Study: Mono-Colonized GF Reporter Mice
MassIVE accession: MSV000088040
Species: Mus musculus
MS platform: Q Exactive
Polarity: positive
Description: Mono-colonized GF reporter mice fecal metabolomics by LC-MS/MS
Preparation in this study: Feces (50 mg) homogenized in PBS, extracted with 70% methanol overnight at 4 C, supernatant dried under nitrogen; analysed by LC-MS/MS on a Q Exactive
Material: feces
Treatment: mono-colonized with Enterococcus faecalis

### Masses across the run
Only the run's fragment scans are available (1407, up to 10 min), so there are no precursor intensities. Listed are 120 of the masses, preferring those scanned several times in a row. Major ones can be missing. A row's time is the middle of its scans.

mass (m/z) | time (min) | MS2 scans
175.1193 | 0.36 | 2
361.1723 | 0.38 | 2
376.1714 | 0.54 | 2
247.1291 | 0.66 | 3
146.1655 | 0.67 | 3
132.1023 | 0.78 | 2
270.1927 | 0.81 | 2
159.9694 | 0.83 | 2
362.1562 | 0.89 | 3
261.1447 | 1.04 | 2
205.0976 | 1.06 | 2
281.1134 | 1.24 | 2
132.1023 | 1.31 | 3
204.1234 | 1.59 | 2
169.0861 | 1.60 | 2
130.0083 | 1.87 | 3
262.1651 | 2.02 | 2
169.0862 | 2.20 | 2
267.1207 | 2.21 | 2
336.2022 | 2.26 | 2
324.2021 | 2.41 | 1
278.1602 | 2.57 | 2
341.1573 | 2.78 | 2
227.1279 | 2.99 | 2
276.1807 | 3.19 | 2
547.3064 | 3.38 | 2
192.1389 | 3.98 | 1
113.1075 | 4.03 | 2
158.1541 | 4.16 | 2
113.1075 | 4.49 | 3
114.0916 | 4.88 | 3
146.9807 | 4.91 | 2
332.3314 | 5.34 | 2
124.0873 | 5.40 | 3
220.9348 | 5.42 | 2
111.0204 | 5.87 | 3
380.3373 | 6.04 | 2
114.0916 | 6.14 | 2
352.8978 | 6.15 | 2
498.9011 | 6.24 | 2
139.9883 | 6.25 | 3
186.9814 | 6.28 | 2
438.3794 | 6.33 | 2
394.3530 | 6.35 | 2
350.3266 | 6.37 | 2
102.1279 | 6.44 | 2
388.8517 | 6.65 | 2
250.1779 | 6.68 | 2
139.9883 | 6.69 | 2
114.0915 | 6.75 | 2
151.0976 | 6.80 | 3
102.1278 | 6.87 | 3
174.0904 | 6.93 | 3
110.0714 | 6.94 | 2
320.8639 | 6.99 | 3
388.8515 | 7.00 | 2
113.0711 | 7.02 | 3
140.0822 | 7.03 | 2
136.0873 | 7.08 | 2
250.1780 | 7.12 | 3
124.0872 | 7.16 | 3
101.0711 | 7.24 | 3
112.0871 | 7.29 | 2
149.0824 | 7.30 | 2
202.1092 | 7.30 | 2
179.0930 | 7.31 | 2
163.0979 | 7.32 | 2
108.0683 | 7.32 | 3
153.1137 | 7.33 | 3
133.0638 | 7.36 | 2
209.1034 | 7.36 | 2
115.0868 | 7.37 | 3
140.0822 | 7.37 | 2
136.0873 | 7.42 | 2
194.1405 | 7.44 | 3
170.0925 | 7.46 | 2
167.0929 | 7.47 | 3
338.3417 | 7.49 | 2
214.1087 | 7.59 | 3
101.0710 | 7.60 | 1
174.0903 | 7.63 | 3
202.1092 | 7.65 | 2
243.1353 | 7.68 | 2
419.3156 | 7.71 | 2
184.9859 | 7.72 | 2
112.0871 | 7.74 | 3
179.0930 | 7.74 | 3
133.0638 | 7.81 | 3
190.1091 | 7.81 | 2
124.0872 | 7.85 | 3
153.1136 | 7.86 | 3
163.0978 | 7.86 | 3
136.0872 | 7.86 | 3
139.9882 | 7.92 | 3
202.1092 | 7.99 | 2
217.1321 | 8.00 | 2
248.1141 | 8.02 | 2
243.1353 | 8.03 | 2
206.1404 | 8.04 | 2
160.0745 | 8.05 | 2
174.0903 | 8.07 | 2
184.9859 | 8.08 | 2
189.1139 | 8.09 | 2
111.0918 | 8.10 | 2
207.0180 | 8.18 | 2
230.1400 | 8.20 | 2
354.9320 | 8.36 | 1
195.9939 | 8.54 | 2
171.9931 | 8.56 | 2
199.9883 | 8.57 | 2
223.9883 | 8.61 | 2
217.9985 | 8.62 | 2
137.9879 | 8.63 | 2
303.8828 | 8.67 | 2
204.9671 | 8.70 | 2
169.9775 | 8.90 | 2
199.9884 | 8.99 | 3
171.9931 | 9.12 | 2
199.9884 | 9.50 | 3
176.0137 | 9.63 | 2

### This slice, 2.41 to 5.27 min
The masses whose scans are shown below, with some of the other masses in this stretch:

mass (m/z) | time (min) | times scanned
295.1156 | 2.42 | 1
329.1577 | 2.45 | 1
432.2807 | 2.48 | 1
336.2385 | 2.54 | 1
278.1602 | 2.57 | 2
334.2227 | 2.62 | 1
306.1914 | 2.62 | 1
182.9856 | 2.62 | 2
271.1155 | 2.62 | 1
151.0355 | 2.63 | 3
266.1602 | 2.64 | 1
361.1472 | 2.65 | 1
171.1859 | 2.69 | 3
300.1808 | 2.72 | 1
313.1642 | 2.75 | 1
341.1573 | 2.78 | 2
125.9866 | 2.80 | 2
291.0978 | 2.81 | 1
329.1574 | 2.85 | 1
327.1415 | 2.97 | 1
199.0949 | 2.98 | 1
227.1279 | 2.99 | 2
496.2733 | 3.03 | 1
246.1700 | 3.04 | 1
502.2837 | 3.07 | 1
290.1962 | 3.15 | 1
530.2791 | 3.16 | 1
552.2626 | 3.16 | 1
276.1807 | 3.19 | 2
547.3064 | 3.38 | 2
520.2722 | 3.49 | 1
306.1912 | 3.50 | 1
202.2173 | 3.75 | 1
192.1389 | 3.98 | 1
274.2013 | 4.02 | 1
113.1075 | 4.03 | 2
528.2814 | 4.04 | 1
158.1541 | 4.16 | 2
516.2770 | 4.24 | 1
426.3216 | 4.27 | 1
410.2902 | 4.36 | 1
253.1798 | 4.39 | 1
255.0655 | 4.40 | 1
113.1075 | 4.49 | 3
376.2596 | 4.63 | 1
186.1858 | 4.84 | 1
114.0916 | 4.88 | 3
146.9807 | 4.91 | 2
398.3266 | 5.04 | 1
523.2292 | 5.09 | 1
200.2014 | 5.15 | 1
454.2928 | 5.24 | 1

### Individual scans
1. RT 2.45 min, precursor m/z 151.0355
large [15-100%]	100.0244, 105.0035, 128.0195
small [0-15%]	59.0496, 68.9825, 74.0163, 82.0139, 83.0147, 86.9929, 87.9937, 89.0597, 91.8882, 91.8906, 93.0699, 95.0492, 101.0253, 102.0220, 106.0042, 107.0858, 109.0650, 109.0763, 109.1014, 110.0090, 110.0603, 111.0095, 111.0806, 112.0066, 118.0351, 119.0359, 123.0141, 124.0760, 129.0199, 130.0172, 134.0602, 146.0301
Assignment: Probably not a sample metabolite as such: magnesium adduct ion, MgC5H7N2O2+. Estimated probability 0.79.

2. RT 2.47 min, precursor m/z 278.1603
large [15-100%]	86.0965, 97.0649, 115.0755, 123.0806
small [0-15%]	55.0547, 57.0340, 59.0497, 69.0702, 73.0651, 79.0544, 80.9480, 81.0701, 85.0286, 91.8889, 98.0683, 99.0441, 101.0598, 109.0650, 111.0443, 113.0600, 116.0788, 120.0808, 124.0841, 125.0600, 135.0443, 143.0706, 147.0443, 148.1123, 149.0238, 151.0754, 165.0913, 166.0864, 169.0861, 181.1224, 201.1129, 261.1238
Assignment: Composition C12H24NO6+; not identified further. A better scan would help confirm this. Estimated probability 0.93.
Peak assignments: 181.1224 C11H17O2+ | 169.0861 C9H13O3+ | 165.0913 C10H13O2+ | 147.0443 C9H7O2+ | 143.0706 C7H11O3+ | 125.0600 C7H9O2+ | 123.0806 C8H11O+ | 115.0755 C6H11O2+ | 109.0650 C7H9O+ | 101.0598 C5H9O2+ | 99.0441 C5H7O2+ | 97.0649 C6H9O+ | 69.0702 C5H9+ | 59.0497 C3H7O+ | 57.0340 C3H5O+ | 55.0547 C4H7+

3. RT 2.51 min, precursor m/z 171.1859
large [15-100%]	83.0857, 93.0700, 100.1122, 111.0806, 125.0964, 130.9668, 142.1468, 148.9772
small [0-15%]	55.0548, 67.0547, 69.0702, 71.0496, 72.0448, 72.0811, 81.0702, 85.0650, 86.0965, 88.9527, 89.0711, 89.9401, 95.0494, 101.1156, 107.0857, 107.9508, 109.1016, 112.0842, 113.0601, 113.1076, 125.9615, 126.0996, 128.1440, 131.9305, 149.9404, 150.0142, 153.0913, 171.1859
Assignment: Ion C10H23N2+, likely [M+H]+ of C10H22N2; structure open. Estimated probability 0.84.
Peak assignments: 171.1859 precursor | 128.1440 C8H18N+ loss of C2H5N | 113.1076 C6H13N2+ loss of C4H10 | 100.1122 C6H14N+ loss of C4H9N | 93.0700 C7H9+ | 86.0965 C5H12N+ loss of C5H11N | 83.0857 C6H11+ loss of C4H12N2 | 72.0811 C4H10N+ loss of C6H13N | 69.0702 C5H9+ | 55.0548 C4H7+

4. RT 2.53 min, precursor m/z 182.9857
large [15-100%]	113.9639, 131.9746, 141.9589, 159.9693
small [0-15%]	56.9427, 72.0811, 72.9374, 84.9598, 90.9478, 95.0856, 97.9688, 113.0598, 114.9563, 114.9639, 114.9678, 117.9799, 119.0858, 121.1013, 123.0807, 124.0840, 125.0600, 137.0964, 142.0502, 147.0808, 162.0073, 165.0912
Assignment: Reads as inorganic or metal-containing ion. Estimated probability 0.80.

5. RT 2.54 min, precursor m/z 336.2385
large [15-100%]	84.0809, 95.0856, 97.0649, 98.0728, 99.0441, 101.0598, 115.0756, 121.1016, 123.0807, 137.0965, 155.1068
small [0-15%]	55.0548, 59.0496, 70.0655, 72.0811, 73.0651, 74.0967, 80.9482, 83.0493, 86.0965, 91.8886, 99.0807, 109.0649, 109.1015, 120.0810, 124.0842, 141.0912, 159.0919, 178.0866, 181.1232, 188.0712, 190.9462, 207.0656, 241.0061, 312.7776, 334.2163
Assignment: Ion C16H34NO6+, likely [M+NH4]+ of C16H30O6; structure open. Estimated probability 0.84.
Peak assignments: 181.1232 C11H17O2+ | 178.0866 C10H12NO2+ | 155.1068 C9H15O2+ | 141.0912 C8H13O2+ | 137.0965 C9H13O+ | 123.0807 C8H11O+ | 121.1016 C9H13+ | 115.0756 C6H11O2+ | 109.1015 C8H13+ | 109.0649 C7H9O+ | 101.0598 C5H9O2+ | 99.0807 C6H11O+ | 99.0441 C5H7O2+ | 97.0649 C6H9O+ | 95.0856 C7H11+ | 83.0493 C5H7O+ | 73.0651 C4H9O+ | 59.0496 C3H7O+ | 55.0548 C4H7+

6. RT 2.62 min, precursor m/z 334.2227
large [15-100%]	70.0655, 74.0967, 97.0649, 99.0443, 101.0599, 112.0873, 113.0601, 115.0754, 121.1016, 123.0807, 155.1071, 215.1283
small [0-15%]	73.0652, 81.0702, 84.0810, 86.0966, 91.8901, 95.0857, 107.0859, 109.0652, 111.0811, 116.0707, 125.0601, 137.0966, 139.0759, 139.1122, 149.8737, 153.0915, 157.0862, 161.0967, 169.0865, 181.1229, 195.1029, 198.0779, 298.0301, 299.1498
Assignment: Ion formula probably C16H32NO6+. Estimated probability 0.58.
Peak assignments: 215.1283 C11H19O4+ | 181.1229 C11H17O2+ | 169.0865 C9H13O3+ | 161.0967 C11H13O+ | 157.0862 C8H13O3+ | 155.1071 C9H15O2+ | 153.0915 C9H13O2+ | 139.1122 C9H15O+ | 139.0759 C8H11O2+ | 137.0966 C9H13O+ | 125.0601 C7H9O2+ | 123.0807 C8H11O+ | 121.1016 C9H13+ | 115.0754 C6H11O2+ | 113.0601 C6H9O2+ | 111.0811 C7H11O+ | 109.0652 C7H9O+ | 107.0859 C8H11+ | 101.0599 C5H9O2+ | 99.0443 C5H7O2+ | 97.0649 C6H9O+ | 95.0857 C7H11+ | 81.0702 C6H9+ | 73.0652 C4H9O+

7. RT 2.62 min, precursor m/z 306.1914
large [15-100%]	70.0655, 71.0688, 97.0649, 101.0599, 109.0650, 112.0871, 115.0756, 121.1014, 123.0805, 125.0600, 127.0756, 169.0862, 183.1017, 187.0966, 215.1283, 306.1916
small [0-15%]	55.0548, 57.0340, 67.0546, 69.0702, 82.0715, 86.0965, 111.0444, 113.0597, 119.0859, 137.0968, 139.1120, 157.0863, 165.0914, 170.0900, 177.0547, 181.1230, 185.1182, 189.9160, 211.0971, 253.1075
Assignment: Ion formula probably C14H28NO6+. Another ion of the same compound would help confirm this. Estimated probability 0.69.
Peak assignments: 306.1916 precursor | 215.1283 C11H19O4+ loss of C3H9NO2 | 211.0971 C11H15O4+ | 187.0966 C9H15O4+ | 185.1182 C10H17O3+ | 181.1230 C11H17O2+ | 165.0914 C10H13O2+ | 157.0863 C8H13O3+ | 139.1120 C9H15O+ | 137.0968 C9H13O+ | 127.0756 C7H11O2+ | 125.0600 C7H9O2+ | 123.0805 C8H11O+ | 121.1014 C9H13+ | 119.0859 C9H11+ | 115.0756 C6H11O2+ | 113.0597 C6H9O2+ | 111.0444 C6H7O2+ | 109.0650 C7H9O+ | 101.0599 C5H9O2+ | 97.0649 C6H9O+ | 86.0965 C5H12N+ | 70.0655 C4H8N+ | 69.0702 C5H9+ | 67.0546 C5H7+ | 57.0340 C3H5O+ | 55.0548 C4H7+

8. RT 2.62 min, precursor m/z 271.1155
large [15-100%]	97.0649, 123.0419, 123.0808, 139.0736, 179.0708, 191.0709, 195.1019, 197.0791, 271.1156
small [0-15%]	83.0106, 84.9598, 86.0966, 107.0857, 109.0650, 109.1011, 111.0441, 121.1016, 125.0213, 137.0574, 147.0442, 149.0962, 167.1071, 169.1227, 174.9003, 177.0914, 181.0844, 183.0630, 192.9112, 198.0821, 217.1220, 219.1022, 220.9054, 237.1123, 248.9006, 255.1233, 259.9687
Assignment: Neutral losses: C5H8O4 to 139.0736. Low-mass fragments fit 169.1227 C10H17O2+, 121.1016 C9H13+, 109.1011 C8H13+, 109.0650 C7H9O+, 107.0857 C8H11+, 97.0649 C6H9O+, 86.0966 C5H12N+. No formula scored well. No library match.

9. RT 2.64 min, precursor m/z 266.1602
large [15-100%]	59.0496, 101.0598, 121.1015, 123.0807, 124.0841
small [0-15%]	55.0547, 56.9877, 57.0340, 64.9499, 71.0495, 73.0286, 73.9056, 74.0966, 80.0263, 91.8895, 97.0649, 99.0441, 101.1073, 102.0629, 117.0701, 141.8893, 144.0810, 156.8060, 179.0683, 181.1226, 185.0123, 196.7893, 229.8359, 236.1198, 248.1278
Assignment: Ion C11H24NO6+, likely [M+NH4]+ of C11H20O6; structure open. Estimated probability 0.89.
Peak assignments: 123.0807 C8H11O+ | 121.1015 C9H13+ | 117.0701 C9H9+ | 101.0598 C5H9O2+ | 99.0441 C5H7O2+ | 97.0649 C6H9O+ | 73.0286 C3H5O2+ | 71.0495 C4H7O+ | 59.0496 C3H7O+ | 57.0340 C3H5O+ | 55.0547 C4H7+

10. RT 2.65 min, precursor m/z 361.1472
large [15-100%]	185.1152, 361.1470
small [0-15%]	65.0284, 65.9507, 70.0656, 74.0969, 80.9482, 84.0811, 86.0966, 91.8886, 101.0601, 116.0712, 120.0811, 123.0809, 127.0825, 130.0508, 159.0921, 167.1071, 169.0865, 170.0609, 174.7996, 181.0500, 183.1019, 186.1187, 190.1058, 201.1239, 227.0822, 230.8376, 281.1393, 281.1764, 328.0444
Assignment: Neutral losses: C6H8O6 to 185.1152. Low-mass fragments fit 123.0809 C8H11O+, 86.0966 C5H12N+, 70.0656 C4H8N+. No formula scored well. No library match.

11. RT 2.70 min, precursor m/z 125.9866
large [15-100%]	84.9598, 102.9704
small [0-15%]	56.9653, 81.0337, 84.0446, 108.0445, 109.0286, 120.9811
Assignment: Probably not a sample metabolite as such: calcium adduct ion, CaC3H4NO2+. Estimated probability 0.65.

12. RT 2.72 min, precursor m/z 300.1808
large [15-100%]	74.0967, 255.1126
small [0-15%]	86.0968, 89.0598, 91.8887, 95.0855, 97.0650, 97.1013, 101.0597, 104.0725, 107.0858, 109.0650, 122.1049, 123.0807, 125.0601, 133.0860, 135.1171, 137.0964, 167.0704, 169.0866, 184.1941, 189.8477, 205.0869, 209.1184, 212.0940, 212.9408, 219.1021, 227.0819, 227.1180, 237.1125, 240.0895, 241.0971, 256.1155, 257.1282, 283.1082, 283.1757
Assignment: Composition C15H26NO5+; not identified further. A better scan would help confirm this.

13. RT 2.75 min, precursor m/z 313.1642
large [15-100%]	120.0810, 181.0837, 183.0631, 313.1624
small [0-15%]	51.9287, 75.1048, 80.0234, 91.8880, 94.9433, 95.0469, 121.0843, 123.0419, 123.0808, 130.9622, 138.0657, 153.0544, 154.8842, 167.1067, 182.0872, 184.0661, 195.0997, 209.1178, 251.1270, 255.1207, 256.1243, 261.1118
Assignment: Low-mass fragments fit 138.0657 C6H8N3O+, 120.0810 C8H10N+. Commonly read as 120.0810 (phenylalanine immonium), though other structures fit. No formula scored well. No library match.

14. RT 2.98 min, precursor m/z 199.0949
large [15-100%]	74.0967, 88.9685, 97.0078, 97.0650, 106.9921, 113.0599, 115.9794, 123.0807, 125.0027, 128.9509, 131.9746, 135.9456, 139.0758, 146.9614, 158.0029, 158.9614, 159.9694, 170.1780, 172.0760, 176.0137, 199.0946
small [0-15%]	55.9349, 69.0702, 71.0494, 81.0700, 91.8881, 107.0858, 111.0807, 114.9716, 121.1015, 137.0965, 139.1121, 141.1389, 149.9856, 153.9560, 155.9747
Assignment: Ion formula probably C8H16NaO4+. Another ion of the same compound would help confirm this. Much of the strong signal is not assigned to this ion.

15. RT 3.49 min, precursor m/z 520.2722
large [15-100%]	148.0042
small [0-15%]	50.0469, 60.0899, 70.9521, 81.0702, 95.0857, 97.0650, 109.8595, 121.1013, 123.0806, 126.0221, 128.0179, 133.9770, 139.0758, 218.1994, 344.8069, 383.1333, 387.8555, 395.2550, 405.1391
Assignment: Ion formula probably C26H43NNaO6S+. A better scan would help confirm this. Estimated probability 0.82.
Peak assignments: 395.2550 C24H36NaO3+ | 139.0758 C8H11O2+ | 126.0221 C2H8NO3S+ | 123.0806 C8H11O+ | 121.1013 C9H13+ | 97.0650 C6H9O+ | 95.0857 C7H11+ | 81.0702 C6H9+

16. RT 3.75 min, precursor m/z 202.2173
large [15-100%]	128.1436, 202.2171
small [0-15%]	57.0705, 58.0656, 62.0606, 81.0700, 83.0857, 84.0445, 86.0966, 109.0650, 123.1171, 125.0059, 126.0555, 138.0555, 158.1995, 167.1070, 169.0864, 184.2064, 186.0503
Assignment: Ion formula probably C12H28NO+.

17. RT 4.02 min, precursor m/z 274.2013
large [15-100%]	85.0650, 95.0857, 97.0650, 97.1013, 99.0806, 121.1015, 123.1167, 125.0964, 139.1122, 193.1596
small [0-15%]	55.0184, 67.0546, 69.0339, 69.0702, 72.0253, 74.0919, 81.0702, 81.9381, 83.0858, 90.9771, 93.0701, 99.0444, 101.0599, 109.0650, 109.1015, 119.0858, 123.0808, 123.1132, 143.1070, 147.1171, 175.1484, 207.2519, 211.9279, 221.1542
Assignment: Ion C14H28NO4+, likely [M+NH4]+ of C14H24O4; structure open. Estimated probability 0.83.
Peak assignments: 221.1542 C14H21O2+ loss of 2 H2O + NH3 | 193.1596 C13H21O+ | 175.1484 C13H19+ | 147.1171 C11H15+ | 143.1070 C8H15O2+ | 139.1122 C9H15O+ | 125.0964 C8H13O+ | 123.1167 C9H15+ | 123.0808 C8H11O+ | 121.1015 C9H13+ | 119.0858 C9H11+ | 109.1015 C8H13+ | 109.0650 C7H9O+ | 101.0599 C5H9O2+ | 99.0806 C6H11O+ | 99.0444 C5H7O2+ | 97.1013 C7H13+ | 97.0650 C6H9O+ | 95.0857 C7H11+ | 93.0701 C7H9+ | 85.0650 C5H9O+ | 83.0858 C6H11+ | 81.0702 C6H9+ | 69.0702 C5H9+ | 69.0339 C4H5O+ | 67.0546 C5H7+ | 55.0184 C3H3O+

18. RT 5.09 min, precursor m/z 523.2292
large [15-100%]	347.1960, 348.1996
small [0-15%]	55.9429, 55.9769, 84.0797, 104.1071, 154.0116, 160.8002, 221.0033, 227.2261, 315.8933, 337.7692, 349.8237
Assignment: Neutral losses: C6H8O6 to 347.1960. Low-mass fragments fit 104.1071 C5H14NO+. No formula scored well. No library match.

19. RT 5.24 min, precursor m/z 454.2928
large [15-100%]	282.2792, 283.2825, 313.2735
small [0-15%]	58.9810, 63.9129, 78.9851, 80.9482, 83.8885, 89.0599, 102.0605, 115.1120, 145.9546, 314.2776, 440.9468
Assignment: Probably LPE 16:0, C21H44NO7P, as [M+H]+. A better scan would help confirm this. Estimated probability 0.76.
Peak assignments: 313.2735 C19H37O3+ | 282.2792 C18H36NO+ | 115.1120 C7H15O+ | 89.0599 C4H9O2+

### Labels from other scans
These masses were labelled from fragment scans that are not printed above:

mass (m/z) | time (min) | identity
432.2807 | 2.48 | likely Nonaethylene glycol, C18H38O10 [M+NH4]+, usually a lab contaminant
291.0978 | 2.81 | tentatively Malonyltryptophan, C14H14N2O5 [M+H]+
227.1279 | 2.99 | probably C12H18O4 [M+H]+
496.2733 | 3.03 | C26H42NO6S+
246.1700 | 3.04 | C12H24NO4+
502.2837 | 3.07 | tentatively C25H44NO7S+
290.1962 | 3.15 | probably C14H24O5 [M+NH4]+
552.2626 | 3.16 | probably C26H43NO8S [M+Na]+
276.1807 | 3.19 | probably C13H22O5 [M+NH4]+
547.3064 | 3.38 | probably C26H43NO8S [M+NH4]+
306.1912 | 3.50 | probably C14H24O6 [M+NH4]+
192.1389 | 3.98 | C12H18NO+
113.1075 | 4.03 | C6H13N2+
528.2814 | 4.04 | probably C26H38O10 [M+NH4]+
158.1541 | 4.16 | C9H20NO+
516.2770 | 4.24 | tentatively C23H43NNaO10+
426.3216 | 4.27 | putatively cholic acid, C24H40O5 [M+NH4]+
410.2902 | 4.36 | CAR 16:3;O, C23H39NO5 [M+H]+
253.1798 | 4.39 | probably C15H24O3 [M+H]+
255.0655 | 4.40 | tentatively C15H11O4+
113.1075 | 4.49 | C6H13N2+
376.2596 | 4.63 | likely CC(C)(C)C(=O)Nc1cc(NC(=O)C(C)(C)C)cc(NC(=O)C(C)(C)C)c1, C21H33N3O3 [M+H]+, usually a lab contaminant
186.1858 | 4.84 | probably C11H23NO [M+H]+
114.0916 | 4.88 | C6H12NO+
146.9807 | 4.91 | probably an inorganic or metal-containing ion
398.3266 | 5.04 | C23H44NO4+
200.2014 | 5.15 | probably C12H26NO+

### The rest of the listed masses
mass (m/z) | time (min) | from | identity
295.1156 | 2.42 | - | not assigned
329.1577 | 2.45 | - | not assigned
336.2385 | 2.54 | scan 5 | probably C16H30O6 [M+NH4]+
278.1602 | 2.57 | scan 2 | probably C12H24NO6+
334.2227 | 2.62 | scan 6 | tentatively C16H32NO6+
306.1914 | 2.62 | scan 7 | tentatively C14H28NO6+
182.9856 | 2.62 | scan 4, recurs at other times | probably an inorganic or metal-containing ion (perhaps background, or a peak's tail)
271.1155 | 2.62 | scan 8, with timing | probably [M+Na]+ of the molecule that gives 266.1602 (C11H20O6)
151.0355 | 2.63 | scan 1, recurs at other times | probably a magnesium adduct ion (perhaps background, or a peak's tail)
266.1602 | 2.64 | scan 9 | probably C11H20O6 [M+NH4]+
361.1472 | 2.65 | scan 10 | not assigned
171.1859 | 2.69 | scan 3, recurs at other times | probably C10H22N2 [M+H]+ (perhaps background, or a peak's tail)
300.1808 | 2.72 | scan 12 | probably C15H26NO5+
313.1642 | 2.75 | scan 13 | not assigned
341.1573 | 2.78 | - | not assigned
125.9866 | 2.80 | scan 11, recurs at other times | probably a calcium adduct ion (perhaps background, or a peak's tail)
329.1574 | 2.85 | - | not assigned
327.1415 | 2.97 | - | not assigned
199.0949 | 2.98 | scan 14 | tentatively C8H16NaO4+ (the spectrum may be mixed)
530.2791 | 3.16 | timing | probably [M+H]+ of the molecule that gives 552.2626 (C26H43NO8S)
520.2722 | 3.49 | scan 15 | tentatively C26H43NNaO6S+
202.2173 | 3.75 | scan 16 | tentatively C12H28NO+
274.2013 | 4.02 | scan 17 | probably C14H24O4 [M+NH4]+
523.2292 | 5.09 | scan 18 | not assigned
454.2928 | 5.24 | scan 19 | likely LPE 16:0, C21H44NO7P [M+H]+

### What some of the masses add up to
- At 2.64 min, 2 masses probably come from one molecule, C11H20O6: 266.1602 [M+NH4]+ and 271.1155 [M+Na]+.
- At 3.16 min, 2 masses probably come from one molecule, C26H43NO8S: 552.2626 [M+Na]+ and 530.2791 [M+H]+.